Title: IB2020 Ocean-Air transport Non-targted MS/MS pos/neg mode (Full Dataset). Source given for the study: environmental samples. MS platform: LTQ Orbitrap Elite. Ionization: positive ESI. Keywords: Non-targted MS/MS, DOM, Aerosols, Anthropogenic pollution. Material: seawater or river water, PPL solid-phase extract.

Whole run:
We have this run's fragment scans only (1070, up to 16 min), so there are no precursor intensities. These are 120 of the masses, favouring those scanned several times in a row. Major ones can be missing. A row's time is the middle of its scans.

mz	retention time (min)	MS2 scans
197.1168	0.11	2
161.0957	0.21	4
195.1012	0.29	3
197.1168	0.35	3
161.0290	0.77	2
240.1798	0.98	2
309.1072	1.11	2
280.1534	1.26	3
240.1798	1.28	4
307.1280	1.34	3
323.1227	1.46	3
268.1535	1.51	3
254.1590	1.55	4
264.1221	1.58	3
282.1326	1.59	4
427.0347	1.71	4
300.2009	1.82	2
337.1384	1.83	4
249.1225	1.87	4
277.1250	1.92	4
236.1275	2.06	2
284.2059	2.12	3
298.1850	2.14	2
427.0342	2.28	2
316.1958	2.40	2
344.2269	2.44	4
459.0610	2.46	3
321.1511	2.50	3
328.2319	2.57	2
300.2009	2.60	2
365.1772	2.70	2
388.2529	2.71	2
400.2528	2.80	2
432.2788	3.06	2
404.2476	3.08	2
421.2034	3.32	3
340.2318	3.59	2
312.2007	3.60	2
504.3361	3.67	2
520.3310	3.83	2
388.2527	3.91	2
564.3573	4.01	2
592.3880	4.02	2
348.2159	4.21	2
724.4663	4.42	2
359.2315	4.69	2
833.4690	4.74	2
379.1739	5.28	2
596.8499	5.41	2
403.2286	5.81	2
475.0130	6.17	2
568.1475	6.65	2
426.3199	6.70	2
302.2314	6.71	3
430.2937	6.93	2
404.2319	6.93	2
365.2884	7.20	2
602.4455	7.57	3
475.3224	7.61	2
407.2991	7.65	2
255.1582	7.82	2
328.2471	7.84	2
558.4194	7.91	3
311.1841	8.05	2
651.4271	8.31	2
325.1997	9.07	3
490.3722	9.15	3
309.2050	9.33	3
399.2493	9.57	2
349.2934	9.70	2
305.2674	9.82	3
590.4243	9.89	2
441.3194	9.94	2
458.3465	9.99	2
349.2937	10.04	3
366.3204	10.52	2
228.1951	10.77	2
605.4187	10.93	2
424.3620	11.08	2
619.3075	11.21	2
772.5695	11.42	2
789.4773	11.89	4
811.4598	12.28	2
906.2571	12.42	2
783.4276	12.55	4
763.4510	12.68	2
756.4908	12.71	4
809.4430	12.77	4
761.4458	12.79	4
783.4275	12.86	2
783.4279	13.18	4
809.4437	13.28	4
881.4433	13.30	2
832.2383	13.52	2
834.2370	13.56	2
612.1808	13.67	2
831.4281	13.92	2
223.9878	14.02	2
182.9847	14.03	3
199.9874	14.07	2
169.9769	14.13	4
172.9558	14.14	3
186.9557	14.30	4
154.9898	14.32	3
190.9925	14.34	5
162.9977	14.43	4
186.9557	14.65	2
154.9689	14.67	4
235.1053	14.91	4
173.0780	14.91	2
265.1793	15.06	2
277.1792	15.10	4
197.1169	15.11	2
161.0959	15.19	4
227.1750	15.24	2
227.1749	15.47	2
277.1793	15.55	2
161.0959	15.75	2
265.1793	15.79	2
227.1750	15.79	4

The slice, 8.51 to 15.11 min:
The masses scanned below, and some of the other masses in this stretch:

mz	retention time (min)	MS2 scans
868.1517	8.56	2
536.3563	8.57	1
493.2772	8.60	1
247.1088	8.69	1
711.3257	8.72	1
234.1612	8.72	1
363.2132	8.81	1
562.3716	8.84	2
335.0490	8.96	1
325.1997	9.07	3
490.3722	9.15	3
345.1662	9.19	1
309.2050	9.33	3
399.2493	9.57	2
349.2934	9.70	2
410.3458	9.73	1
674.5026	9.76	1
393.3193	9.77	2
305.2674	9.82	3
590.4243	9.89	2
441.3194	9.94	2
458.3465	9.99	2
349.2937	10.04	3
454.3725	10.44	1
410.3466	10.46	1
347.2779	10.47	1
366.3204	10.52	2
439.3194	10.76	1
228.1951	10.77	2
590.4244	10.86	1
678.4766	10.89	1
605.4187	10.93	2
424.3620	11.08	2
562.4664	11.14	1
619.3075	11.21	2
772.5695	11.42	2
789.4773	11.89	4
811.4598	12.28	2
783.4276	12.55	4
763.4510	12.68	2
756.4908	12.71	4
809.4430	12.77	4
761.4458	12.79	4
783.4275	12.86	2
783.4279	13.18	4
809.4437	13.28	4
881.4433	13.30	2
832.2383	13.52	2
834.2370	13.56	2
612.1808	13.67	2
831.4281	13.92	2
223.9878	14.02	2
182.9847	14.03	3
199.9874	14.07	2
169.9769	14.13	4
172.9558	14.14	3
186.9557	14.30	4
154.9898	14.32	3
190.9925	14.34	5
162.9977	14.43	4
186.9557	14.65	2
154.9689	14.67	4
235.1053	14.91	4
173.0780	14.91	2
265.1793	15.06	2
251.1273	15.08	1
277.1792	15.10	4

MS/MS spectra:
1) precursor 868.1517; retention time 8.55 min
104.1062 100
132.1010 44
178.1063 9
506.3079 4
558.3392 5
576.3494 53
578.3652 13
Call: By mass alone: 132.1010 C6H14NO2+, 104.1062 C5H14NO+. Commonly read as 104.1062 (choline), though other structures fit. No formula scored well. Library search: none.

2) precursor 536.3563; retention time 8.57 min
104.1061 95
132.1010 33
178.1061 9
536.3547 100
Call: Best ion formula, uncertain: C30H50NO7+. This scan alone may not settle the call.
Fragment ions: 104.1061 C5H14NO+; 132.1010 C6H14NO2+; 178.1061 C7H16NO4+; 536.3547 C30H50NO7+ precursor

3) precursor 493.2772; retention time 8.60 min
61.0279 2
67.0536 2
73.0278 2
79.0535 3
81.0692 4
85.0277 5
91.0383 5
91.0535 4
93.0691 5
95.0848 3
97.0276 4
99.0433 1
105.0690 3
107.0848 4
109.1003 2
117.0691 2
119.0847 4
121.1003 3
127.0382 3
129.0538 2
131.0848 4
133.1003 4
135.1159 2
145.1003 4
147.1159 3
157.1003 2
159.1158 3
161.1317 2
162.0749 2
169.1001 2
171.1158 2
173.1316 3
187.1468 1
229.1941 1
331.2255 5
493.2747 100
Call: Best ion formula, uncertain: C27H41O8+. This scan alone may not settle the call.
Structure candidates for C27H40O8 [M+H]+, most likely first: Desoxycorticosterone glucoside, CC12CCC(=O)C=C1CCC1C2CCC2(C)C(C(=O)COC3OC(CO)C(O)C(O)C3O)CCC12 0.10; CC(=O)OCC(OC(C)=O)C1(O)CCC2C3CCC4CC(OC(C)=O)CCC4(C)C3C(=O)CC21C 0.03; something else 0.87
Fragment ions: 61.0279 C2H5O2+; 67.0536 C5H7+; 73.0278 C3H5O2+; 79.0535 C6H7+; 81.0692 C6H9+; 85.0277 C4H5O2+; 91.0383 C3H7O3+; 91.0535 C7H7+; 93.0691 C7H9+; 95.0848 C7H11+; 97.0276 C5H5O2+; 99.0433 C5H7O2+; 105.0690 C8H9+; 107.0848 C8H11+; 109.1003 C8H13+; 117.0691 C9H9+; 119.0847 C9H11+; 121.1003 C9H13+; 127.0382 C6H7O3+; 129.0538 C6H9O3+; 131.0848 C10H11+; 133.1003 C10H13+; 135.1159 C10H15+; 145.1003 C11H13+; 147.1159 C11H15+; 157.1003 C12H13+; 159.1158 C12H15+; 161.1317 C12H17+; 169.1001 C13H13+; 171.1158 C13H15+; 173.1316 C13H17+; 187.1468 C14H19+; 229.1941 C17H25+; 331.2255 C21H31O3+ loss of C6H10O5; 493.2747 C27H41O8+ precursor

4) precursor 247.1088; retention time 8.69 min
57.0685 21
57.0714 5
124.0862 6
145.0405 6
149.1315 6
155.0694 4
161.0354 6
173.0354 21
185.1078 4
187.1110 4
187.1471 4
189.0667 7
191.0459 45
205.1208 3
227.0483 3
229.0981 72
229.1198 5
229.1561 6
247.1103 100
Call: Neutral losses: H2O to 229.0981, C4H8 to 191.0459. By mass alone: 155.0694 C8H11O3+, 149.1315 C11H17+. Ranked ion formulas (unconfirmed): C11H20O4P+, score 0.19. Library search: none.

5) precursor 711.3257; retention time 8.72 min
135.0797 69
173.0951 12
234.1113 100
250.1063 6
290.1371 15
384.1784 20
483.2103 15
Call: Best ion formula, uncertain: C41H47N2O9+.
Fragment ions: 135.0797 C9H11O+; 173.0951 C12H13O+; 234.1113 C13H16NO3+; 250.1063 C13H16NO4+; 290.1371 C16H20NO4+; 384.1784 C22H26NO5+; 483.2103 C26H31N2O7+

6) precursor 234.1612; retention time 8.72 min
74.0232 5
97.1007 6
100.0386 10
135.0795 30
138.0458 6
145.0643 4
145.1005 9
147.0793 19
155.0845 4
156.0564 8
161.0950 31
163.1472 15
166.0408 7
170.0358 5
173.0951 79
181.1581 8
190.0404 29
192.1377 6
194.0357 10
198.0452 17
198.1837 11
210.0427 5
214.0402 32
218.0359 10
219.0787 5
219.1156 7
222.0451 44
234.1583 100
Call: Neutral losses: HCl to 198.1837. By mass alone: 163.1472 C12H19+, 145.1005 C11H13+, 97.1007 C7H13+. No formula scored well. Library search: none.

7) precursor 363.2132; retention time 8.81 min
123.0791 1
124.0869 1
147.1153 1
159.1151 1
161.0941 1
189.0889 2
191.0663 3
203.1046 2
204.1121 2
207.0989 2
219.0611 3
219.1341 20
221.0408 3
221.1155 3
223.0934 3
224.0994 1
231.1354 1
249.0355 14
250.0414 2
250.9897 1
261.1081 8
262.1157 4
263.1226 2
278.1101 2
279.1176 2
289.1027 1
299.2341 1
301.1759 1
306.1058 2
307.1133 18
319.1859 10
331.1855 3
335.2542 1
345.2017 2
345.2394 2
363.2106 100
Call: C19H32NaO5+; most likely C19H32O5 as [M+Na]+. No structure assigned. This scan alone may not settle the call.
Fragment ions: 123.0791 C8H11O+; 147.1153 C11H15+; 159.1151 C12H15+; 189.0889 C12H13O2+; 191.0663 C9H12NaO3+ loss of C10H20O2; 207.0989 C10H16NaO3+ loss of C9H16O2; 219.0611 C10H12NaO4+ loss of C9H20O; 219.1341 C12H20NaO2+ loss of C7H12O3; 221.0408 C9H10NaO5+ loss of C10H22; 221.1155 C13H17O3+; 223.0934 C10H16NaO4+ loss of C9H16O; 261.1081 C13H18NaO4+ loss of C6H14O; 262.1157 C13H19NaO4+•; 301.1759 C17H26NaO3+ loss of C2H6O2; 319.1859 C17H28NaO4+ loss of C2H4O; 331.1855 C18H28NaO4+ loss of CH4O; 345.2017 C19H30NaO4+ loss of H2O; 363.2106 C19H32NaO5+ precursor

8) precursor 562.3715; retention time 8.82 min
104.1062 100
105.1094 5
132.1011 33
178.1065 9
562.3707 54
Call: [M+H]+ of C32H51NO7; a weak lead is LDGCC 22:6, CCC=CCC=CCC=CCC=CCC=CCC=CCCC(=O)OCC(O)COC(OCC[N+](C)(C)C)C(=O)[O-] or something close to it.
Fragment ions: 104.1062 C5H14NO+; 132.1011 C6H14NO2+; 178.1065 C7H16NO4+; 562.3707 C32H52NO7+ precursor

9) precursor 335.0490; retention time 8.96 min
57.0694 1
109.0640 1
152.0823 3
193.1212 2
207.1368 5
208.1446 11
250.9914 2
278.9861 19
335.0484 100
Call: Neutral losses: C4H8 to 278.9861. By mass alone: 109.0640 C7H9O+. No formula scored well. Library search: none.

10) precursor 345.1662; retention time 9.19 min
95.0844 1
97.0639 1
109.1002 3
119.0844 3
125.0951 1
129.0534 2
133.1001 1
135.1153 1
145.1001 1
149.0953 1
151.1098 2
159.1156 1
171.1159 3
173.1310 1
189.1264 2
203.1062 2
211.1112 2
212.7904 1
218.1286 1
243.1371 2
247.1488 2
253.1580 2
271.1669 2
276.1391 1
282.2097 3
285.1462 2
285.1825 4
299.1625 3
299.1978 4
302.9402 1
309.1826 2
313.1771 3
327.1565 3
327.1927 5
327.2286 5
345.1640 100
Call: The ion is C18H26NaO5+. This ion alone may not settle the call.

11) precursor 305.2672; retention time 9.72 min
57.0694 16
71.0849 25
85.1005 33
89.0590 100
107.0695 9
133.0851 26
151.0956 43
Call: Likely 2-[2-(2-undecoxyethoxy)ethoxy]ethanol, CCCCCCCCCCCOCCOCCOCCO or a close isomer (C17H36O4, [M+H]+). Class: Organooxygen compounds.
Fragment ions: 57.0694 C4H9+; 71.0849 C5H11+; 85.1005 C6H13+; 107.0695 C4H11O3+ loss of C13H26O; 151.0956 C6H15O4+ loss of C11H22

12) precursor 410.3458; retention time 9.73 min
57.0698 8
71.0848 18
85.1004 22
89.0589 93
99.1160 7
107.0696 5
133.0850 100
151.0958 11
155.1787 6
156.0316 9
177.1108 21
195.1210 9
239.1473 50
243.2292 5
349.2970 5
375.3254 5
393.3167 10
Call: [M+NH4]+ of C21H44O6; a weak lead is 2-[2-[2-[2-(2-undecoxyethoxy)ethoxy]ethoxy]ethoxy]ethanol, CCCCCCCCCCCOCCOCCOCCOCCOCCO or something close to it.
Fragment ions: 57.0698 C4H9+; 71.0848 C5H11+; 85.1004 C6H13+; 99.1160 C7H15+; 107.0696 C4H11O3+; 151.0958 C6H15O4+; 155.1787 C11H23+; 195.1210 C8H19O5+; 239.1473 C10H23O6+ loss of C11H25N

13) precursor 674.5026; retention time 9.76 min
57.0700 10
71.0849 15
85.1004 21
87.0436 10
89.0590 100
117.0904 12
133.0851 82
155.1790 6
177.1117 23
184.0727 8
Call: [M+NH4]+ of C33H68O12; a weak lead is CCCCCCCCCCCOCCOCCOCCOCCOCCOCCOCCOCCOCCOCCOCCO or something close to it. Class: Organooxygen compounds.
Fragment ions: 57.0700 C4H9+; 71.0849 C5H11+; 85.1004 C6H13+; 87.0436 C4H7O2+; 89.0590 C4H9O2+; 117.0904 C6H13O2+; 133.0851 C6H13O3+; 155.1790 C11H23+; 177.1117 C8H17O4+

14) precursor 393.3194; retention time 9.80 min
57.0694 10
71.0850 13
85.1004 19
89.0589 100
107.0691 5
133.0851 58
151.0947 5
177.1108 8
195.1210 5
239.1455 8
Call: Elutes with scan 12, and together they fit one molecule, C21H44O6, as [M+NH4]+ there and [M+H]+ here. Likely 2-[2-[2-[2-(2-undecoxyethoxy)ethoxy]ethoxy]ethoxy]ethanol, CCCCCCCCCCCOCCOCCOCCOCCOCCO or a close isomer (C21H44O6, [M+H]+). Class: Organooxygen compounds.
Fragment ions: 57.0694 C4H9+; 71.0850 C5H11+; 85.1004 C6H13+; 107.0691 C4H11O3+; 151.0947 C6H15O4+; 195.1210 C8H19O5+ loss of C13H26O

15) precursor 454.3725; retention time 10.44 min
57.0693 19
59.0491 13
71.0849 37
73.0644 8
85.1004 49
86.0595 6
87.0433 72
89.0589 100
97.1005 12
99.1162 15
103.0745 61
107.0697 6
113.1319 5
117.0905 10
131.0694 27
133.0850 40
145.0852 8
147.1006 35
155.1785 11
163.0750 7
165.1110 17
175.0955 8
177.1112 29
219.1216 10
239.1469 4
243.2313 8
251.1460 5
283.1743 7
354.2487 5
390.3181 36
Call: The ion is C23H52NO7+.
Fragment ions: 57.0693 C4H9+; 59.0491 C3H7O+; 71.0849 C5H11+; 73.0644 C4H9O+; 85.1004 C6H13+; 87.0433 C4H7O2+; 89.0589 C4H9O2+; 97.1005 C7H13+; 99.1162 C7H15+; 103.0745 C5H11O2+; 107.0697 C4H11O3+; 113.1319 C8H17+; 117.0905 C6H13O2+; 131.0694 C6H11O3+; 133.0850 C6H13O3+; 145.0852 C7H13O3+; 147.1006 C7H15O3+; 155.1785 C11H23+; 163.0750 C10H11O2+; 165.1110 C7H17O4+; 175.0955 C8H15O4+; 177.1112 C8H17O4+; 219.1216 C10H19O5+; 239.1469 C10H23O6+; 243.2313 C15H31O2+; 283.1743 C12H27O7+ loss of C11H25N; 390.3181 C21H44NO5+

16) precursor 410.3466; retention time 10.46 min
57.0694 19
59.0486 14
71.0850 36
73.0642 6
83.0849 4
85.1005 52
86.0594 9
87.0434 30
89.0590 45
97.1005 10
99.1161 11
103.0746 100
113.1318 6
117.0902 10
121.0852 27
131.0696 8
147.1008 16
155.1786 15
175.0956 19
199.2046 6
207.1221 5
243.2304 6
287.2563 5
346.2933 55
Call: The ion is C21H48NO6+.
Fragment ions: 57.0694 C4H9+; 59.0486 C3H7O+; 71.0850 C5H11+; 73.0642 C4H9O+; 83.0849 C6H11+; 85.1005 C6H13+; 87.0434 C4H7O2+; 97.1005 C7H13+; 99.1161 C7H15+; 103.0746 C5H11O2+; 113.1318 C8H17+; 117.0902 C6H13O2+; 121.0852 C5H13O3+; 131.0696 C6H11O3+; 147.1008 C7H15O3+; 155.1786 C11H23+; 175.0956 C8H15O4+; 199.2046 C13H27O+; 207.1221 C9H19O5+; 346.2933 C19H40NO4+

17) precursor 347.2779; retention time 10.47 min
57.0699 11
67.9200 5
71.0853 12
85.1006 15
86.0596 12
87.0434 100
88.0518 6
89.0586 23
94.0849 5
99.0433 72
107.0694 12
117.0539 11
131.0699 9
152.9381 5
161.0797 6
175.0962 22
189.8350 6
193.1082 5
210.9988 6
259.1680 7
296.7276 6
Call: C19H39O5+; most likely C19H38O5 as [M+H]+. No structure assigned.
Fragment ions: 57.0699 C4H9+; 71.0853 C5H11+; 85.1006 C6H13+; 87.0434 C4H7O2+; 99.0433 C5H7O2+; 107.0694 C4H11O3+; 117.0539 C5H9O3+; 131.0699 C6H11O3+; 161.0797 C7H13O4+ loss of C12H26O; 175.0962 C8H15O4+ loss of C11H24O

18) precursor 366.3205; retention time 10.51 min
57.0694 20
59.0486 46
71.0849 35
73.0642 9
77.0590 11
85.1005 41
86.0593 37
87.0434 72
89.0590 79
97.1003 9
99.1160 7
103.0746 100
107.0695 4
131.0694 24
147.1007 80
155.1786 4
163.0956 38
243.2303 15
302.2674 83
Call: The ion is C19H44NO5+. Class: Organooxygen compounds.
Fragment ions: 57.0694 C4H9+; 59.0486 C3H7O+; 71.0849 C5H11+; 73.0642 C4H9O+; 77.0590 C3H9O2+; 85.1005 C6H13+; 87.0434 C4H7O2+; 97.1003 C7H13+; 99.1160 C7H15+; 103.0746 C5H11O2+; 107.0695 C4H11O3+; 131.0694 C6H11O3+; 147.1007 C7H15O3+; 155.1786 C11H23+; 163.0956 C7H15O4+; 302.2674 C17H36NO3+

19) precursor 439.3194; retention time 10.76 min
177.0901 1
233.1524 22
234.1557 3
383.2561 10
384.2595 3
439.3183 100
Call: C29H43O3+; most likely C29H42O3 as [M+H]+. No structure assigned. Class: Benzene and substituted derivatives.
Fragment ions: 177.0901 C11H13O2+; 233.1524 C15H21O2+; 383.2561 C25H35O3+ loss of C4H8; 439.3183 C29H43O3+ precursor

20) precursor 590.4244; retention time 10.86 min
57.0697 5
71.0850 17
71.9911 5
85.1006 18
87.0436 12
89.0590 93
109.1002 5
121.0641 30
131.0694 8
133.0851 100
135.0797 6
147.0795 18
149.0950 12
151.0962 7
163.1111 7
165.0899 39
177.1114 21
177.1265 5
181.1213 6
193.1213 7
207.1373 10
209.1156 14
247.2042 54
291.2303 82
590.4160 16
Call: [M+NH4]+ of C31H56O9; a weak lead is CCCCCCCCCc1ccc(OCCOCCOCCOCCOCCOCCOCCOCCO)cc1 or something close to it. Class: Phenol ethers.
Structure candidates for C31H56O9 [M+NH4]+, most likely first: CCCCCCCCCc1ccc(OCCOCCOCCOCCOCCOCCOCCOCCO)cc1 0.30; CCCCCCC(C)(C)c1ccc(OCCOCCOCCOCCOCCOCCOCCOCCO)cc1 0.20; something else 0.50
Fragment ions: 57.0697 C4H9+; 71.0850 C5H11+; 85.1006 C6H13+; 87.0436 C4H7O2+; 109.1002 C8H13+; 121.0641 C8H9O+; 131.0694 C6H11O3+; 135.0797 C9H11O+; 147.0795 C10H11O+; 149.0950 C10H13O+; 151.0962 C6H15O4+; 163.1111 C11H15O+; 165.0899 C10H13O2+; 177.1265 C12H17O+; 181.1213 C11H17O2+; 193.1213 C12H17O2+; 207.1373 C13H19O2+; 209.1156 C12H17O3+; 247.2042 C17H27O+; 291.2303 C19H31O2+; 590.4160 C31H60NO9+ precursor

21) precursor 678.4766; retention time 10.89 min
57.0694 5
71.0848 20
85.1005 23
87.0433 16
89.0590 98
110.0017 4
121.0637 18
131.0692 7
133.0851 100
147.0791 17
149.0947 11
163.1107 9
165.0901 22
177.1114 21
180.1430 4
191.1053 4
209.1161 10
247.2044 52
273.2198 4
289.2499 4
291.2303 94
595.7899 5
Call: C35H68NO11+; most likely C35H64O11 as [M+NH4]+. No structure assigned.
Structure candidates for C35H64O11 [M+NH4]+, most likely first: CCCCCCCCCc1ccc(OCCOCCOCCOCCOCCOCCOCCOCCOCCOCCO)cc1 0.29; CCCCCCC(C)(C)c1ccc(OCCOCCOCCOCCOCCOCCOCCOCCOCCOCCO)cc1 0.14; CC(C)C(C)CC(C)(C)c1ccc(OCCOCCOCCOCCOCCOCCOCCOCCOCCOCCO)cc1 0.06; CC(C)CCCCCCc1ccc(OCCOCCOCCOCCOCCOCCOCCOCCOCCOCCO)cc1 0.03; something else 0.48
Fragment ions: 57.0694 C4H9+; 71.0848 C5H11+; 85.1005 C6H13+; 87.0433 C4H7O2+; 89.0590 C4H9O2+; 121.0637 C8H9O+; 131.0692 C6H11O3+; 133.0851 C6H13O3+; 147.0791 C10H11O+; 149.0947 C10H13O+; 163.1107 C11H15O+; 165.0901 C10H13O2+; 177.1114 C8H17O4+; 191.1053 C12H15O2+; 209.1161 C12H17O3+; 247.2044 C17H27O+; 273.2198 C19H29O+; 289.2499 C20H33O+; 291.2303 C19H31O2+

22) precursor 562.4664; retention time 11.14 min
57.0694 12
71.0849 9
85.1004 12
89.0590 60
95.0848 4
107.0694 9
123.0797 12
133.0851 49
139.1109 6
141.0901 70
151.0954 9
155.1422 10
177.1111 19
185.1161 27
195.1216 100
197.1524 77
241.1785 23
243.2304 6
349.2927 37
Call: C31H64NO7+; most likely C31H60O7 as [M+NH4]+. No structure assigned.
Fragment ions: 57.0694 C4H9+; 71.0849 C5H11+; 85.1004 C6H13+; 95.0848 C7H11+; 107.0694 C4H11O3+; 123.0797 C8H11O+; 139.1109 C9H15O+; 141.0901 C8H13O2+; 151.0954 C6H15O4+; 155.1422 C10H19O+; 185.1161 C10H17O3+; 195.1216 C8H19O5+; 197.1524 C12H21O2+; 241.1785 C14H25O3+; 243.2304 C15H31O2+; 349.2927 C19H41O5+

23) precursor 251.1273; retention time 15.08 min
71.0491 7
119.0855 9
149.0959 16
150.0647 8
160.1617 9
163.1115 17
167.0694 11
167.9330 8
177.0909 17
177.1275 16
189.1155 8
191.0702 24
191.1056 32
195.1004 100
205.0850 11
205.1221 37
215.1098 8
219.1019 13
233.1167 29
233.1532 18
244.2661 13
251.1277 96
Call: The ion is C14H19O4+.
Fragment ions: 71.0491 C4H7O+ loss of C10H12O3; 119.0855 C9H11+ loss of C5H8O4; 149.0959 C10H13O+ loss of C4H6O3; 163.1115 C11H15O+ loss of C3H4O3; 167.0694 C9H11O3+ loss of C5H8O; 177.0909 C11H13O2+ loss of C3H6O2; 191.1056 C12H15O2+ loss of C2H4O2; 195.1004 C11H15O3+ loss of C3H4O; 205.0850 C12H13O3+ loss of C2H6O; 205.1221 C13H17O2+ loss of CH2O2; 233.1167 C14H17O3+ loss of H2O; 251.1277 C14H19O4+ precursor

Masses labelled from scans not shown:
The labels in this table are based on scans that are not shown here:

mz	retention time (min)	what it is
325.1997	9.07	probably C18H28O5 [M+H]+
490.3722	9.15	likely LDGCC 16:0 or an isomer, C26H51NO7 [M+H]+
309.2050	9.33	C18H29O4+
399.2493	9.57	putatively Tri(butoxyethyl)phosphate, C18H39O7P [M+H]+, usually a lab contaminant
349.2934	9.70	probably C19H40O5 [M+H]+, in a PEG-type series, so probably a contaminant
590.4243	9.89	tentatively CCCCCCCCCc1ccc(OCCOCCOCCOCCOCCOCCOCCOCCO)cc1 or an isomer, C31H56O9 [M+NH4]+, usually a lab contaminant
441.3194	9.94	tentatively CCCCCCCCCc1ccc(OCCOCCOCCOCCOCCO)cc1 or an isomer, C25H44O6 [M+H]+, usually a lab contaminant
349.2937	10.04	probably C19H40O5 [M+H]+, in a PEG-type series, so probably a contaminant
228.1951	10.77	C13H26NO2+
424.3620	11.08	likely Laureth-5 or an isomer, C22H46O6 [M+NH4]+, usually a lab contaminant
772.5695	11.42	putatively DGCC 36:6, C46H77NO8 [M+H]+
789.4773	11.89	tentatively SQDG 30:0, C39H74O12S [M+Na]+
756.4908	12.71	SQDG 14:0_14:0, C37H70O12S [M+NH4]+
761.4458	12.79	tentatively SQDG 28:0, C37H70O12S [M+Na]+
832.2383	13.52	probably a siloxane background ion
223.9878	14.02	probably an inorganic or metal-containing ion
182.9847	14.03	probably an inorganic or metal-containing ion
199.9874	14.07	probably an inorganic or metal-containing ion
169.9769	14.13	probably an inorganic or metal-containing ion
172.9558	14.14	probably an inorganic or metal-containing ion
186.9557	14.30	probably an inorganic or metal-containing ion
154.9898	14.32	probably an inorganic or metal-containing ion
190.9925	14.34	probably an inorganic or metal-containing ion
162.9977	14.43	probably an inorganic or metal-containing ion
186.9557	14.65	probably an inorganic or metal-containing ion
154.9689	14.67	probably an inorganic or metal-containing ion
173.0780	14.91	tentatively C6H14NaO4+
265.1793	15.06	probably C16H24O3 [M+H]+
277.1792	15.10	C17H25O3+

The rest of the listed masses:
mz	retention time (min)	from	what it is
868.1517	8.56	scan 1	no label
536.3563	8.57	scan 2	tentatively C30H50NO7+
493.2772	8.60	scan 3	tentatively C27H41O8+
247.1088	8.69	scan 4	no label
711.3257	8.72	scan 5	tentatively C41H47N2O9+
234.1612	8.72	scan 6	no label
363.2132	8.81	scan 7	probably C19H32O5 [M+Na]+
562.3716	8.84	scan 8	tentatively LDGCC 22:6 or an isomer, C32H51NO7 [M+H]+
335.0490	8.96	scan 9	no label
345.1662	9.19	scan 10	probably C18H26NaO5+
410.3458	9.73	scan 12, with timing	probably [M+NH4]+ of the molecule that gives 393.3193 (C21H44O6), usually a lab contaminant
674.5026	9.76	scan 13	tentatively CCCCCCCCCCCOCCOCCOCCOCCOCCOCCOCCOCCOCCOCCOCCO or an isomer, C33H68O12 [M+NH4]+, usually a lab contaminant
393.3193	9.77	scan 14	likely 2-[2-[2-[2-(2-undecoxyethoxy)ethoxy]ethoxy]ethoxy]ethanol or an isomer, C21H44O6 [M+H]+, usually a lab contaminant
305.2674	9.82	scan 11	likely 2-[2-(2-undecoxyethoxy)ethoxy]ethanol or an isomer, C17H36O4 [M+H]+, usually a lab contaminant
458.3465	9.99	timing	probably [M+NH4]+ of the molecule that gives 441.3194 (tentatively CCCCCCCCCc1ccc(OCCOCCOCCOCCOCCO)cc1 or an isomer), usually a lab contaminant
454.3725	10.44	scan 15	C23H52NO7+, in a PEG-type series, so probably a contaminant
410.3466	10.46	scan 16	C21H48NO6+, in a PEG-type series, so probably a contaminant
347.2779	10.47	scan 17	probably C19H38O5 [M+H]+
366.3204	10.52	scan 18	C19H44NO5+, in a PEG-type series, so probably a contaminant
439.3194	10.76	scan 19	probably C29H42O3 [M+H]+
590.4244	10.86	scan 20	tentatively CCCCCCCCCc1ccc(OCCOCCOCCOCCOCCOCCOCCOCCO)cc1 or an isomer, C31H56O9 [M+NH4]+, usually a lab contaminant
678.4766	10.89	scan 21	probably C35H64O11 [M+NH4]+
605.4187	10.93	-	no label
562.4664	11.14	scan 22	probably C31H60O7 [M+NH4]+
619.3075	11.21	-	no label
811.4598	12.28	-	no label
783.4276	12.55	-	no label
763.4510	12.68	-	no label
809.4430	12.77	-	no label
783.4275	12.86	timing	probably [M+2Na-H]+ of the molecule that gives 761.4458 (tentatively SQDG 28:0)
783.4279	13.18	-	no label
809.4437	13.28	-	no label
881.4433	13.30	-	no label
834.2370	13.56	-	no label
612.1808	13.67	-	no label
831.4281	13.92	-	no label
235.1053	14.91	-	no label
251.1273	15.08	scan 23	C14H19O4+

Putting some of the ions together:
- At 9.77 min, 2 masses probably come from one molecule, likely 2-[2-[2-[2-(2-undecoxyethoxy)ethoxy]ethoxy]ethoxy]ethanol or an isomer (C21H44O6), usually a lab contaminant: 393.3193 [M+H]+ and 410.3458 [M+NH4]+.
- At 9.94 min, 2 masses probably come from one molecule, tentatively CCCCCCCCCc1ccc(OCCOCCOCCOCCOCCO)cc1 or an isomer (C25H44O6), usually a lab contaminant: 441.3194 [M+H]+ and 458.3465 [M+NH4]+.
- At 12.79 min, 2 masses probably come from one molecule, tentatively SQDG 28:0 (C37H70O12S): 761.4458 [M+Na]+ and 783.4275 [M+2Na-H]+.